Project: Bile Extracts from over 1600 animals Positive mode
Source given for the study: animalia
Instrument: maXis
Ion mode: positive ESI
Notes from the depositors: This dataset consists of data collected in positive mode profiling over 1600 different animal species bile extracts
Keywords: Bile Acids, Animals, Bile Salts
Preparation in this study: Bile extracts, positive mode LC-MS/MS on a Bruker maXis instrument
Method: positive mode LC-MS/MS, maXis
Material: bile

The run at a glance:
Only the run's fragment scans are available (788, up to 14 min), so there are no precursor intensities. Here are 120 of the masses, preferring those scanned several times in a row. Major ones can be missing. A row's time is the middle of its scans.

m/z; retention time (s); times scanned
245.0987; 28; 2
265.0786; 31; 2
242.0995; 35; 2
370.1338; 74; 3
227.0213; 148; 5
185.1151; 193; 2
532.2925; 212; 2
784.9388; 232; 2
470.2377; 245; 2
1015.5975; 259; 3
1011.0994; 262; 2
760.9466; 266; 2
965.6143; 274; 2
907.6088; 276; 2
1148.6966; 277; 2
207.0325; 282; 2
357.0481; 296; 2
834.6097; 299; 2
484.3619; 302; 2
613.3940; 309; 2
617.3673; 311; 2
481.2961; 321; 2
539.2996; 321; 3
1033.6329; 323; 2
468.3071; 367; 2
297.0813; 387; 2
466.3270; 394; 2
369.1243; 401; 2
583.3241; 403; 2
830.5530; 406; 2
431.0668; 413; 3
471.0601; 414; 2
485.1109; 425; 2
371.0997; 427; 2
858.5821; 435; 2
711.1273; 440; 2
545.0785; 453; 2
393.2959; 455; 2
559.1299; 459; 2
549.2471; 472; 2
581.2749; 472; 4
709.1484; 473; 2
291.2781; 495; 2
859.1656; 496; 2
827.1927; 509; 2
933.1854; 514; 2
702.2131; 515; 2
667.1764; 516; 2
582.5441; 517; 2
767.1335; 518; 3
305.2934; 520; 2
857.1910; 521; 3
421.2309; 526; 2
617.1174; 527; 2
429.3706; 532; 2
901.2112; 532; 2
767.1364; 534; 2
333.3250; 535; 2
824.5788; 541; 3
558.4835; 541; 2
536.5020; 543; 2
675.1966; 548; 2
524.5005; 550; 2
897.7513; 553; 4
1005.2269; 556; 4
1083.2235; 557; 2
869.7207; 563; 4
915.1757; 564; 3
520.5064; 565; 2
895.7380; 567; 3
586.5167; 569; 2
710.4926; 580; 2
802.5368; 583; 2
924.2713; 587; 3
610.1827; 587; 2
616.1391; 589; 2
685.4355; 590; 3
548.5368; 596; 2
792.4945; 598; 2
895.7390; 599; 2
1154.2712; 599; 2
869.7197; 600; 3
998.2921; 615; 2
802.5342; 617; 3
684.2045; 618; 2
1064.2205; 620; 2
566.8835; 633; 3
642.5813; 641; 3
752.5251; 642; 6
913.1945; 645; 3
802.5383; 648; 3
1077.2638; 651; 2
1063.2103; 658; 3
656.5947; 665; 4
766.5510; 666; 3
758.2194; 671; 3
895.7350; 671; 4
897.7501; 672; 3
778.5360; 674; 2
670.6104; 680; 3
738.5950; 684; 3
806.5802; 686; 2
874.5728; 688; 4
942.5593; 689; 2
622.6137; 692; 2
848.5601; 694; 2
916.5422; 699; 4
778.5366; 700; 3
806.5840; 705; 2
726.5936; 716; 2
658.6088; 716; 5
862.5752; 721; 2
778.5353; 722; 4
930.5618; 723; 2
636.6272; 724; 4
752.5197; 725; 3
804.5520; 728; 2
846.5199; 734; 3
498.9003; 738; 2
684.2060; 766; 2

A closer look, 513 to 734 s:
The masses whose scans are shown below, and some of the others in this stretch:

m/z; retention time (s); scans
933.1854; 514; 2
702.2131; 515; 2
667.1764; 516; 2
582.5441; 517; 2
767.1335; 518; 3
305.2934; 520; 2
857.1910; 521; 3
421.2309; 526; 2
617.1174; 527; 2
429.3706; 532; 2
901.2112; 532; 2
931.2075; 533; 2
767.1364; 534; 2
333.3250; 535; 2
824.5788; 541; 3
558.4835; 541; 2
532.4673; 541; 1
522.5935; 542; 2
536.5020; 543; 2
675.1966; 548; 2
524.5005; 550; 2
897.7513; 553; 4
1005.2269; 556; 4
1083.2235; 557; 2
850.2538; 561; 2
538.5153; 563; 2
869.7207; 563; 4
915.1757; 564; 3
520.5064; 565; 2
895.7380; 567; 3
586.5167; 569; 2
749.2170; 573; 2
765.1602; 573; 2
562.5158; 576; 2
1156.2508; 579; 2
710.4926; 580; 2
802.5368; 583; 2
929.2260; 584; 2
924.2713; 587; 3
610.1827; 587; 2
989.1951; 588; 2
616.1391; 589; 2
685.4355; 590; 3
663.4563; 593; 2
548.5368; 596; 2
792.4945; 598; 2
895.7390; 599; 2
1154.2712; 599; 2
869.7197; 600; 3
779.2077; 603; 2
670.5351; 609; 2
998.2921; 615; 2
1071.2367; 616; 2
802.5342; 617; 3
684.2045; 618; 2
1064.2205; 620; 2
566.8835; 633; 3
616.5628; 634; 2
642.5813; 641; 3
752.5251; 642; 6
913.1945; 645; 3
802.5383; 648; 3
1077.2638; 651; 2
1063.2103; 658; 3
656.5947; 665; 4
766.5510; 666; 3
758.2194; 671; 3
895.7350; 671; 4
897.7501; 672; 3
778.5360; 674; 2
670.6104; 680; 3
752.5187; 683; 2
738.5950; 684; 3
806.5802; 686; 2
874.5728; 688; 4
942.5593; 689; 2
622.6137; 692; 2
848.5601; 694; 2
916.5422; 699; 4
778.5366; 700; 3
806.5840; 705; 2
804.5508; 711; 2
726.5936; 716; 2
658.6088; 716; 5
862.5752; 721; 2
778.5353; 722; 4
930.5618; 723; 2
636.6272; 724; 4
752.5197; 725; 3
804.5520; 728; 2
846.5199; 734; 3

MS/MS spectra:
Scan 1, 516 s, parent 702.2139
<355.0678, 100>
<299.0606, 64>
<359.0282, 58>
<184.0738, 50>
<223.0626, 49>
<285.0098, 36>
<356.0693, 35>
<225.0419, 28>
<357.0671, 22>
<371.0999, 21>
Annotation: Reads as siloxane background ion.

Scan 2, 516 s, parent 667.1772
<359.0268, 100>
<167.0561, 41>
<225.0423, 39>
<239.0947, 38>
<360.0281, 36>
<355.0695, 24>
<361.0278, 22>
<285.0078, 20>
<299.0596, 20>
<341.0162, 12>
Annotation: Reads as siloxane background ion.

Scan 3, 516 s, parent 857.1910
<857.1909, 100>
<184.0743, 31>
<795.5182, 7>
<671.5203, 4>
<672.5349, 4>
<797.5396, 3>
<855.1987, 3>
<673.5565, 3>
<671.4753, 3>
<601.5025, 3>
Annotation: Reads as siloxane background ion. This scan alone may not settle the call.

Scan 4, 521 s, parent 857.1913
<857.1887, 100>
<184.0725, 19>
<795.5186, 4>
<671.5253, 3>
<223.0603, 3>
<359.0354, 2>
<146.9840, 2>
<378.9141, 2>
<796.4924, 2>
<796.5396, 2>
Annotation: Reads as siloxane background ion. This scan alone may not settle the call.

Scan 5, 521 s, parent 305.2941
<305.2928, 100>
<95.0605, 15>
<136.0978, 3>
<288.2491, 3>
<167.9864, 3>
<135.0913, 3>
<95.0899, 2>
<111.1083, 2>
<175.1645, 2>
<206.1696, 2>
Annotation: Likely formula C20H36N2 ([M+H]+, ion C20H37N2+). This scan alone may not settle the call.
Structure candidates for C20H36N2 [M+H]+, most likely first: 2-hexadecylpyrazine, CCCCCCCCCCCCCCCCc1cnccn1: 41%; 2-heptadec-1-enyl-1H-imidazole, CCCCCCCCCCCCCCCC=Cc1ncc[nH]1: 10%; 2-hexadecylpyrimidine, CCCCCCCCCCCCCCCCc1ncccn1: 4%; 4-hexadecylpyrimidine, CCCCCCCCCCCCCCCCc1ccncn1: 4%; something else: 41%
Annotated peaks: 95.0605 = C5H7N2+; 135.0913 = C8H11N2+ (C12H26 lost); 305.2928 = C20H37N2+ (precursor)

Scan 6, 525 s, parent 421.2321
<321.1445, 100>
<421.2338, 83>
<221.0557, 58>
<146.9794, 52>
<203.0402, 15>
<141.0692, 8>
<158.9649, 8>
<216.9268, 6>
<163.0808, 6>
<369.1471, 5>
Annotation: Ion formula C18H39NaO7P+; adduct and structure open. This scan alone may not settle the call.

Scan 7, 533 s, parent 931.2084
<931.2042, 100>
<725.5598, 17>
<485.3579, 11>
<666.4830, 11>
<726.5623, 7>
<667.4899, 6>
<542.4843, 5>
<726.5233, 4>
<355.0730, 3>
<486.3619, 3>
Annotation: Reads as siloxane background ion. This scan alone may not settle the call.

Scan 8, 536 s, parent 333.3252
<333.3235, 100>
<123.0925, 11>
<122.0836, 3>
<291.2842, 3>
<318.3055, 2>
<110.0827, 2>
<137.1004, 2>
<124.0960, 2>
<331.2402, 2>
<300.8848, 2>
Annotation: Best ion formula, uncertain: C22H41N2+.

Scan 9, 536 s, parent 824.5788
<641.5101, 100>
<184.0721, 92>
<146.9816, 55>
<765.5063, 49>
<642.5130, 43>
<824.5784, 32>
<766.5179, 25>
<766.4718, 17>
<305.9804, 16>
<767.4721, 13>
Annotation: Best ion formula, uncertain: C44H84NNaO9P+.
Annotated peaks: 146.9816 = C2H5NaO4P+; 765.5063 = C41H75NaO9P+ (C3H9N lost); 824.5784 = C44H84NNaO9P+ (precursor)

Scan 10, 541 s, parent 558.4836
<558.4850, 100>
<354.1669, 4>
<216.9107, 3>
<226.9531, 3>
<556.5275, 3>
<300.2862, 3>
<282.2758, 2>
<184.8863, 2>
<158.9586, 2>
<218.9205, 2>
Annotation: Best ion formula, uncertain: C36H64NO3+. This scan alone may not settle the call.

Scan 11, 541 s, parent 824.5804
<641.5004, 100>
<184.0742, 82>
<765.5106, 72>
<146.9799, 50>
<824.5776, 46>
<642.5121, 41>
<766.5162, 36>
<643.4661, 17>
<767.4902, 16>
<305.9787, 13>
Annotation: A weak lead: PC 36:2;O, C44H84NO9P, [M+Na]+.

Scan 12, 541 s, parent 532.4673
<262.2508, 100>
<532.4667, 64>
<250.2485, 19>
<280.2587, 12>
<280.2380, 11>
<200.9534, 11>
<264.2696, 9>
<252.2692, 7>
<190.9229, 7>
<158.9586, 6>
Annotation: A weak lead: Cer 32:1;O2, C32H63NO3, [M+Na]+. This ion alone may not settle the call.
Annotated peaks: 250.2485 = C15H33NNa+; 252.2692 = C17H34N+; 264.2696 = C18H34N+; 280.2587 = C16H35NNaO+; 532.4667 = C32H63NNaO3+ (precursor)

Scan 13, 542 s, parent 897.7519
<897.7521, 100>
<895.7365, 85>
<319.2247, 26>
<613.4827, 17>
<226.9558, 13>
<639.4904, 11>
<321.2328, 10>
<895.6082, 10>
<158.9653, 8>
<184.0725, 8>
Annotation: Best ion formula, uncertain: C55H102NaO7+.

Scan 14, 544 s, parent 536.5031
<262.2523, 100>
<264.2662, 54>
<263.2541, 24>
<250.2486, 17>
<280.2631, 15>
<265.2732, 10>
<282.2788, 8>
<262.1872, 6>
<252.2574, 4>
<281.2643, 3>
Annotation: Level 3: Cer 34:2;O2 | C34H65NO3 | [M+H]+.
Annotated peaks: 262.2523 = C18H32N+; 264.2662 = C18H34N+; 280.2631 = C18H34NO+; 282.2788 = C18H36NO+

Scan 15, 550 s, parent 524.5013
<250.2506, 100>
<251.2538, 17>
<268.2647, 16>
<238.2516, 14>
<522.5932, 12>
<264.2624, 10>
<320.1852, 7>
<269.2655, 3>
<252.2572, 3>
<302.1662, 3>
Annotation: Best ion formula, uncertain: C33H66NO3+. This scan alone may not settle the call.
Annotated peaks: 238.2516 = C16H32N+; 250.2506 = C17H32N+; 268.2647 = C17H34NO+

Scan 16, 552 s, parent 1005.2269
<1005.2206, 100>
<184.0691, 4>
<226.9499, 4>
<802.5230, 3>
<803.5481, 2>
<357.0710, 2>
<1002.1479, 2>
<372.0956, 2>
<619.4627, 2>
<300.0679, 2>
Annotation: Reads as siloxane background ion. This scan alone may not settle the call.

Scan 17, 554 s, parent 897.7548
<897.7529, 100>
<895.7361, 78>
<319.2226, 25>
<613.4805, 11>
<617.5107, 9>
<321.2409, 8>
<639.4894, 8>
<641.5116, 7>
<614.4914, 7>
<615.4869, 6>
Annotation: Best ion formula, uncertain: C55H102NaO7+.

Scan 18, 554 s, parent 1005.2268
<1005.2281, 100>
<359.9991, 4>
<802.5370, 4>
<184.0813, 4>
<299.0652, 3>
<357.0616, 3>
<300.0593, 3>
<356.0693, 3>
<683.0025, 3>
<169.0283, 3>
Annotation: Reads as siloxane background ion. This scan alone may not settle the call.

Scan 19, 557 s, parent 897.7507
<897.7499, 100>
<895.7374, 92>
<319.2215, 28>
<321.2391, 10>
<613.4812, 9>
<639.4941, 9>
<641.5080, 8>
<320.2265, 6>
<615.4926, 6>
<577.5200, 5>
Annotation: Best ion formula, uncertain: C55H102NaO7+.

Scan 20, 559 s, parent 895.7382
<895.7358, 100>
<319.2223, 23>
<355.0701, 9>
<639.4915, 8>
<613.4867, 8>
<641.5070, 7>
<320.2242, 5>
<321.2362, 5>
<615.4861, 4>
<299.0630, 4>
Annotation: Best ion formula, uncertain: C55H100NaO7+.

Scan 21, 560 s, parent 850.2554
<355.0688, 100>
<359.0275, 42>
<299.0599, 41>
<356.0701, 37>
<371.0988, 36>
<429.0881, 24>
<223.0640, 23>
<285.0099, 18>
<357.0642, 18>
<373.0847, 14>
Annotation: Reads as siloxane background ion.

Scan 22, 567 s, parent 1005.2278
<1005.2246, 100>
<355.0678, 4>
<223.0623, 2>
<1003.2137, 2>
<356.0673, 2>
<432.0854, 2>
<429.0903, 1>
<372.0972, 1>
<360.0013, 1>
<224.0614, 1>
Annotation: Reads as siloxane background ion. This scan alone may not settle the call.

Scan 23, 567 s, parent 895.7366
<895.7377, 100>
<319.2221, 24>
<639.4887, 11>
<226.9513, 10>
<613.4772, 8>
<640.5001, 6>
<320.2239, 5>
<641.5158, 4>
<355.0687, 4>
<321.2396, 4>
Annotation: Best ion formula, uncertain: C55H100NaO7+.
Annotated peaks: 319.2221 = C18H32NaO3+; 639.4887 = C39H68NaO5+; 641.5158 = C41H69O5+; 895.7377 = C55H100NaO7+ (precursor)

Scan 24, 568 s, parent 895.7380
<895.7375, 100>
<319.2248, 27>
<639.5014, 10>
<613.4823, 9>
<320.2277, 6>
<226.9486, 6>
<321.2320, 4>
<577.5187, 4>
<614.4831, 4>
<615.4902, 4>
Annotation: Best ion formula, uncertain: C55H100NaO7+.
Annotated peaks: 615.4902 = C37H68NaO5+; 895.7375 = C55H100NaO7+ (precursor)

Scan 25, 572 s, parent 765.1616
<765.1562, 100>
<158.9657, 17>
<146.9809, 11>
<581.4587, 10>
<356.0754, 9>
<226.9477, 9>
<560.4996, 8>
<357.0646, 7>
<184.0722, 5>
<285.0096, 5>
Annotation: Reads as siloxane background ion. This scan alone may not settle the call.

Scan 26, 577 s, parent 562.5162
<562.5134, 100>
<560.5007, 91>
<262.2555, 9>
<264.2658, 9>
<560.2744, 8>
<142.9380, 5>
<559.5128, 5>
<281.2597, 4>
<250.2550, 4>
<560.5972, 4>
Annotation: Ion formula C36H68NO3+; adduct and structure open. This scan alone may not settle the call.

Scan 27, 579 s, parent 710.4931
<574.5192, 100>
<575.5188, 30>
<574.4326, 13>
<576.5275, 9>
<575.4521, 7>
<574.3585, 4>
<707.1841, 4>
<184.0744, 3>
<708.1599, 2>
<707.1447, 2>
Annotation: Tentative formulas, best first: C36H73NO10P+ 0.19. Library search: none.

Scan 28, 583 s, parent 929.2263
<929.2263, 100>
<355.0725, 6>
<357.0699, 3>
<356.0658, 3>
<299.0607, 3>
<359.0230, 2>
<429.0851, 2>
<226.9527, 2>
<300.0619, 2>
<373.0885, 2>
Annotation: Reads as siloxane background ion.

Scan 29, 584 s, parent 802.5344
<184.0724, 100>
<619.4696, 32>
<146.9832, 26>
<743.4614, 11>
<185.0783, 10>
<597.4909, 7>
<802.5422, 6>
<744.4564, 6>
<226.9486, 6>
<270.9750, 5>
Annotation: Likely formula C46H76NO8P ([M+H]+, ion C46H77NO8P+).
Annotated peaks: 146.9832 = C4H4O4P+; 184.0724 = C5H15NO4P+; 743.4614 = C43H68O8P+ (C3H9N lost); 744.4564 = C42H67NO8P+ (C4H10 lost); 802.5422 = C46H77NO8P+ (precursor)

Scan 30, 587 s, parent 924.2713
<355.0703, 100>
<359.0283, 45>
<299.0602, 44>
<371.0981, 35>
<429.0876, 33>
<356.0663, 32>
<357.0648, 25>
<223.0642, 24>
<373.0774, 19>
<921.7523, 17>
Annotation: Reads as siloxane background ion.

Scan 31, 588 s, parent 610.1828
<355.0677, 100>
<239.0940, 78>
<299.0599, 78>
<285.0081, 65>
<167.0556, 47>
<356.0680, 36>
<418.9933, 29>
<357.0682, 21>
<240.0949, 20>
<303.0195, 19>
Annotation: Reads as siloxane background ion.

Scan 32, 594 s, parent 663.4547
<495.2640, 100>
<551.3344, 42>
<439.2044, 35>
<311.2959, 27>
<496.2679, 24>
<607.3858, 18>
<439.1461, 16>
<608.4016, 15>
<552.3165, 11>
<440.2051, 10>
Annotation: [M+H]+ of C42H63O4P, probably Tris(2,4-di-tert-butylphenyl)phosphate, CC(C)(C)c1ccc(OP(=O)(Oc2ccc(C(C)(C)C)cc2C(C)(C)C)Oc2ccc(C(C)(C)C)cc2C(C)(C)C)c(C(C)(C)C)c1.
Structure candidates for C42H63O4P [M+H]+, most likely first: Tris(2,4-di-tert-butylphenyl)phosphate, CC(C)(C)c1ccc(OP(=O)(Oc2ccc(C(C)(C)C)cc2C(C)(C)C)Oc2ccc(C(C)(C)C)cc2C(C)(C)C)c(C(C)(C)C)c1: 78%; something else: 22%
Annotated peaks: 439.2044 = C26H32O4P+; 495.2640 = C30H40O4P+ (C12H24 lost); 607.3858 = C38H56O4P+ (C4H8 lost)

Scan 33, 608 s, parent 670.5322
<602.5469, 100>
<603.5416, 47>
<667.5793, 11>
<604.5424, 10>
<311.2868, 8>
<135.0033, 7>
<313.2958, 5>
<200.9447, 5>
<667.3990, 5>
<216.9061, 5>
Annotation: Reads as inorganic or metal-containing ion.

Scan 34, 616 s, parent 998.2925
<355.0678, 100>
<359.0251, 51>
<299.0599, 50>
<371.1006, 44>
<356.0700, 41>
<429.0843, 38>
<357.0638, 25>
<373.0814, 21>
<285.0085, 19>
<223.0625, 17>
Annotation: Reads as siloxane background ion.

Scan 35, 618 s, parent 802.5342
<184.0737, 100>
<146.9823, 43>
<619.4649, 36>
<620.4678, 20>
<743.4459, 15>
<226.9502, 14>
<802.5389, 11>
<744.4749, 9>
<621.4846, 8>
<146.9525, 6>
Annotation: Likely formula C46H76NO8P ([M+H]+, ion C46H77NO8P+).

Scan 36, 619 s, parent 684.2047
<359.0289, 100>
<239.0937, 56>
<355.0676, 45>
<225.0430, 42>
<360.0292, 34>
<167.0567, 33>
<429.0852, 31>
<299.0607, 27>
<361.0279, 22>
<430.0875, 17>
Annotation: Reads as siloxane background ion.

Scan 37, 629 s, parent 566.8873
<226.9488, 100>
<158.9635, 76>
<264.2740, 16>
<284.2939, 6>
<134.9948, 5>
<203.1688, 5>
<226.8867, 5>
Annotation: Reads as salt cluster ion.

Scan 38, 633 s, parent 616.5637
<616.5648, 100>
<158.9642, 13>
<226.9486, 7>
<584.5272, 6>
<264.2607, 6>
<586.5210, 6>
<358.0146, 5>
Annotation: Best ion formula, uncertain: C40H74NO3+. This scan alone may not settle the call.

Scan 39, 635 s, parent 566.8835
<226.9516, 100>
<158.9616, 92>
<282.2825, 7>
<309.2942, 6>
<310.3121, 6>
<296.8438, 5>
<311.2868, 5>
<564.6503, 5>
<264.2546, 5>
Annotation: Likely salt cluster ion: C8O8F12Na5+.

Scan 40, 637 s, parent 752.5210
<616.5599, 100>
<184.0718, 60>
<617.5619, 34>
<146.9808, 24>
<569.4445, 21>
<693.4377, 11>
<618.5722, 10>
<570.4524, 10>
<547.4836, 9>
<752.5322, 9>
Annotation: A weak lead: PC 34:5, C42H74NO8P, [M+H]+.
Annotated peaks: 184.0718 = C5H15NO4P+

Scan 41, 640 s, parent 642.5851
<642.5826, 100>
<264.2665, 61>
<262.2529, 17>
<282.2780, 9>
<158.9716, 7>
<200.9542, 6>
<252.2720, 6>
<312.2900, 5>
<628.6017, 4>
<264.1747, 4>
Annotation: Tentative formulas, best first: C41H76N3O2+ 0.09. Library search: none.

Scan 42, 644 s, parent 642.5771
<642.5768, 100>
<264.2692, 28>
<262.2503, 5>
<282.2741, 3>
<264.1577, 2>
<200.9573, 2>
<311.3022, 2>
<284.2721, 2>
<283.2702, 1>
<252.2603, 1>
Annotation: A weak lead: Cer 42:5;O2, C42H75NO3, [M+H]+. This scan alone may not settle the call.
Annotated peaks: 262.2503 = C18H32N+; 264.1577 = C15H22NO3+; 264.2692 = C18H34N+; 642.5768 = C42H76NO3+ (precursor)

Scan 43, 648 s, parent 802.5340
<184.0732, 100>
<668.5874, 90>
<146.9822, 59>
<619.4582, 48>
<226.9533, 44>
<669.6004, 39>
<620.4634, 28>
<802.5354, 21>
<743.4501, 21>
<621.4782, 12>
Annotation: Likely formula C46H76NO8P ([M+H]+, ion C46H77NO8P+). Much of the strong signal is not assigned to this ion.

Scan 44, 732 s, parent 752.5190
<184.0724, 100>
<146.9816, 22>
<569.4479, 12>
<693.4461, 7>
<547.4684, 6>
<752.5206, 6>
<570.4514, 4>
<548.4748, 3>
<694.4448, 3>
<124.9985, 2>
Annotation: Best ion formula, uncertain: C42H75NO8P+. Likely class: Glycerophospholipids.
Annotated peaks: 184.0724 = C5H15NO4P+; 547.4684 = C35H63O4+; 693.4461 = C39H66O8P+ (C3H9N lost); 752.5206 = C42H75NO8P+ (precursor)

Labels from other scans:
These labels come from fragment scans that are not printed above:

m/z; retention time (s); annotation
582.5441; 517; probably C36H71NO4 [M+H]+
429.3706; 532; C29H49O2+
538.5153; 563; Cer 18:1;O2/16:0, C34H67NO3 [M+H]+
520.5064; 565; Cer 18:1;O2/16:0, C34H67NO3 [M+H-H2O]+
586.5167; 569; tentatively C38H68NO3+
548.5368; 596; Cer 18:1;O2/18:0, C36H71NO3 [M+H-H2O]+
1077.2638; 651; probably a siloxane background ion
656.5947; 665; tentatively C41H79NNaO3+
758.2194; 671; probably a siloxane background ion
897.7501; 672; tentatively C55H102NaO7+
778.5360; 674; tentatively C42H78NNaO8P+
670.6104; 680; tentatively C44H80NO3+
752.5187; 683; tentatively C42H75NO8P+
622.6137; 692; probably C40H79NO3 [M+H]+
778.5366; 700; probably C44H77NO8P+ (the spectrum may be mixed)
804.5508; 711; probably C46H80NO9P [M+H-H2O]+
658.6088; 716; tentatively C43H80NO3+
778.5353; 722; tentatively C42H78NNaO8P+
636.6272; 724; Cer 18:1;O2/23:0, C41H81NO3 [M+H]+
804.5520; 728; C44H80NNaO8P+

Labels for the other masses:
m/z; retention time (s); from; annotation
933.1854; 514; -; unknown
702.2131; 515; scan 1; probably a siloxane background ion
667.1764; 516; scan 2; probably a siloxane background ion
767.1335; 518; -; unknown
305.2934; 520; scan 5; probably C20H36N2 [M+H]+
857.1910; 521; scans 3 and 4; probably a siloxane background ion
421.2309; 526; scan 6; probably C18H39NaO7P+
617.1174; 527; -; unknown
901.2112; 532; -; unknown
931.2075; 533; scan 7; probably a siloxane background ion
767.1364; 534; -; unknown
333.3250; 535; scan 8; tentatively C22H41N2+
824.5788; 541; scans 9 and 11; tentatively PC 36:2;O, C44H84NO9P [M+Na]+
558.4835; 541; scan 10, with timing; tentatively C36H64NO3+, though it may just be [M+Na]+ of the molecule that gives 536.5020 (Cer 34:2;O2)
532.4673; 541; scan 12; tentatively Cer 32:1;O2, C32H63NO3 [M+Na]+
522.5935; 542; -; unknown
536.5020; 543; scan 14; Cer 34:2;O2, C34H65NO3 [M+H]+
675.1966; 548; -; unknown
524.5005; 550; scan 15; tentatively C33H66NO3+
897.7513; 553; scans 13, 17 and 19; tentatively C55H102NaO7+
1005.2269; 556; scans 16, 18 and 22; probably a siloxane background ion
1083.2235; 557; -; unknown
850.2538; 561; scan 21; probably a siloxane background ion
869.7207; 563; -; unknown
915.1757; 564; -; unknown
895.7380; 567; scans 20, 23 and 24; tentatively C55H100NaO7+
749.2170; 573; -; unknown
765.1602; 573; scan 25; probably a siloxane background ion
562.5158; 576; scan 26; probably C36H68NO3+
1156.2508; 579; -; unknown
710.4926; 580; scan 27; unknown
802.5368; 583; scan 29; probably C46H76NO8P [M+H]+
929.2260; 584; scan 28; probably a siloxane background ion
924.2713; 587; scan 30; probably a siloxane background ion
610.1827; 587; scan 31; probably a siloxane background ion
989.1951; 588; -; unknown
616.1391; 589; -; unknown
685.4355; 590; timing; probably [M+Na]+ of the molecule that gives 663.4563 (likely Tris(2,4-di-tert-butylphenyl)phosphate), usually a lab contaminant
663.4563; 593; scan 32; likely Tris(2,4-di-tert-butylphenyl)phosphate, C42H63O4P [M+H]+, usually a lab contaminant
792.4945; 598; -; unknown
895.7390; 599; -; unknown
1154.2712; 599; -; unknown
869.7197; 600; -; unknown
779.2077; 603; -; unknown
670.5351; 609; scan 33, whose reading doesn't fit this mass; unknown
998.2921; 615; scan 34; probably a siloxane background ion
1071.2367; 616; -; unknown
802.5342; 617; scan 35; probably C46H76NO8P [M+H]+
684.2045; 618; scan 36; probably a siloxane background ion
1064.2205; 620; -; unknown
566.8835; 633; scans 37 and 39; probably a salt cluster ion
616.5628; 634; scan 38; tentatively C40H74NO3+
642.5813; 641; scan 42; tentatively Cer 42:5;O2, C42H75NO3 [M+H]+
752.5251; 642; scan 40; tentatively PC 34:5, C42H74NO8P [M+H]+
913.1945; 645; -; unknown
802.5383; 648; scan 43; probably C46H76NO8P [M+H]+ (the spectrum may be mixed)
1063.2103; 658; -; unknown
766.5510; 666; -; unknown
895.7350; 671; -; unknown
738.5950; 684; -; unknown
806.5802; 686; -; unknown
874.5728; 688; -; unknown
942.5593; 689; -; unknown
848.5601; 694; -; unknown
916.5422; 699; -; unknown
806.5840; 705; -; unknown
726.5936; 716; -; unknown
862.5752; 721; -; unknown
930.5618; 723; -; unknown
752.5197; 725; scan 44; tentatively C42H75NO8P+
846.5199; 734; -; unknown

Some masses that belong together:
- At 593 s, 2 masses probably come from one molecule, likely Tris(2,4-di-tert-butylphenyl)phosphate (C42H63O4P), usually a lab contaminant: 663.4563 [M+H]+ and 685.4355 [M+Na]+.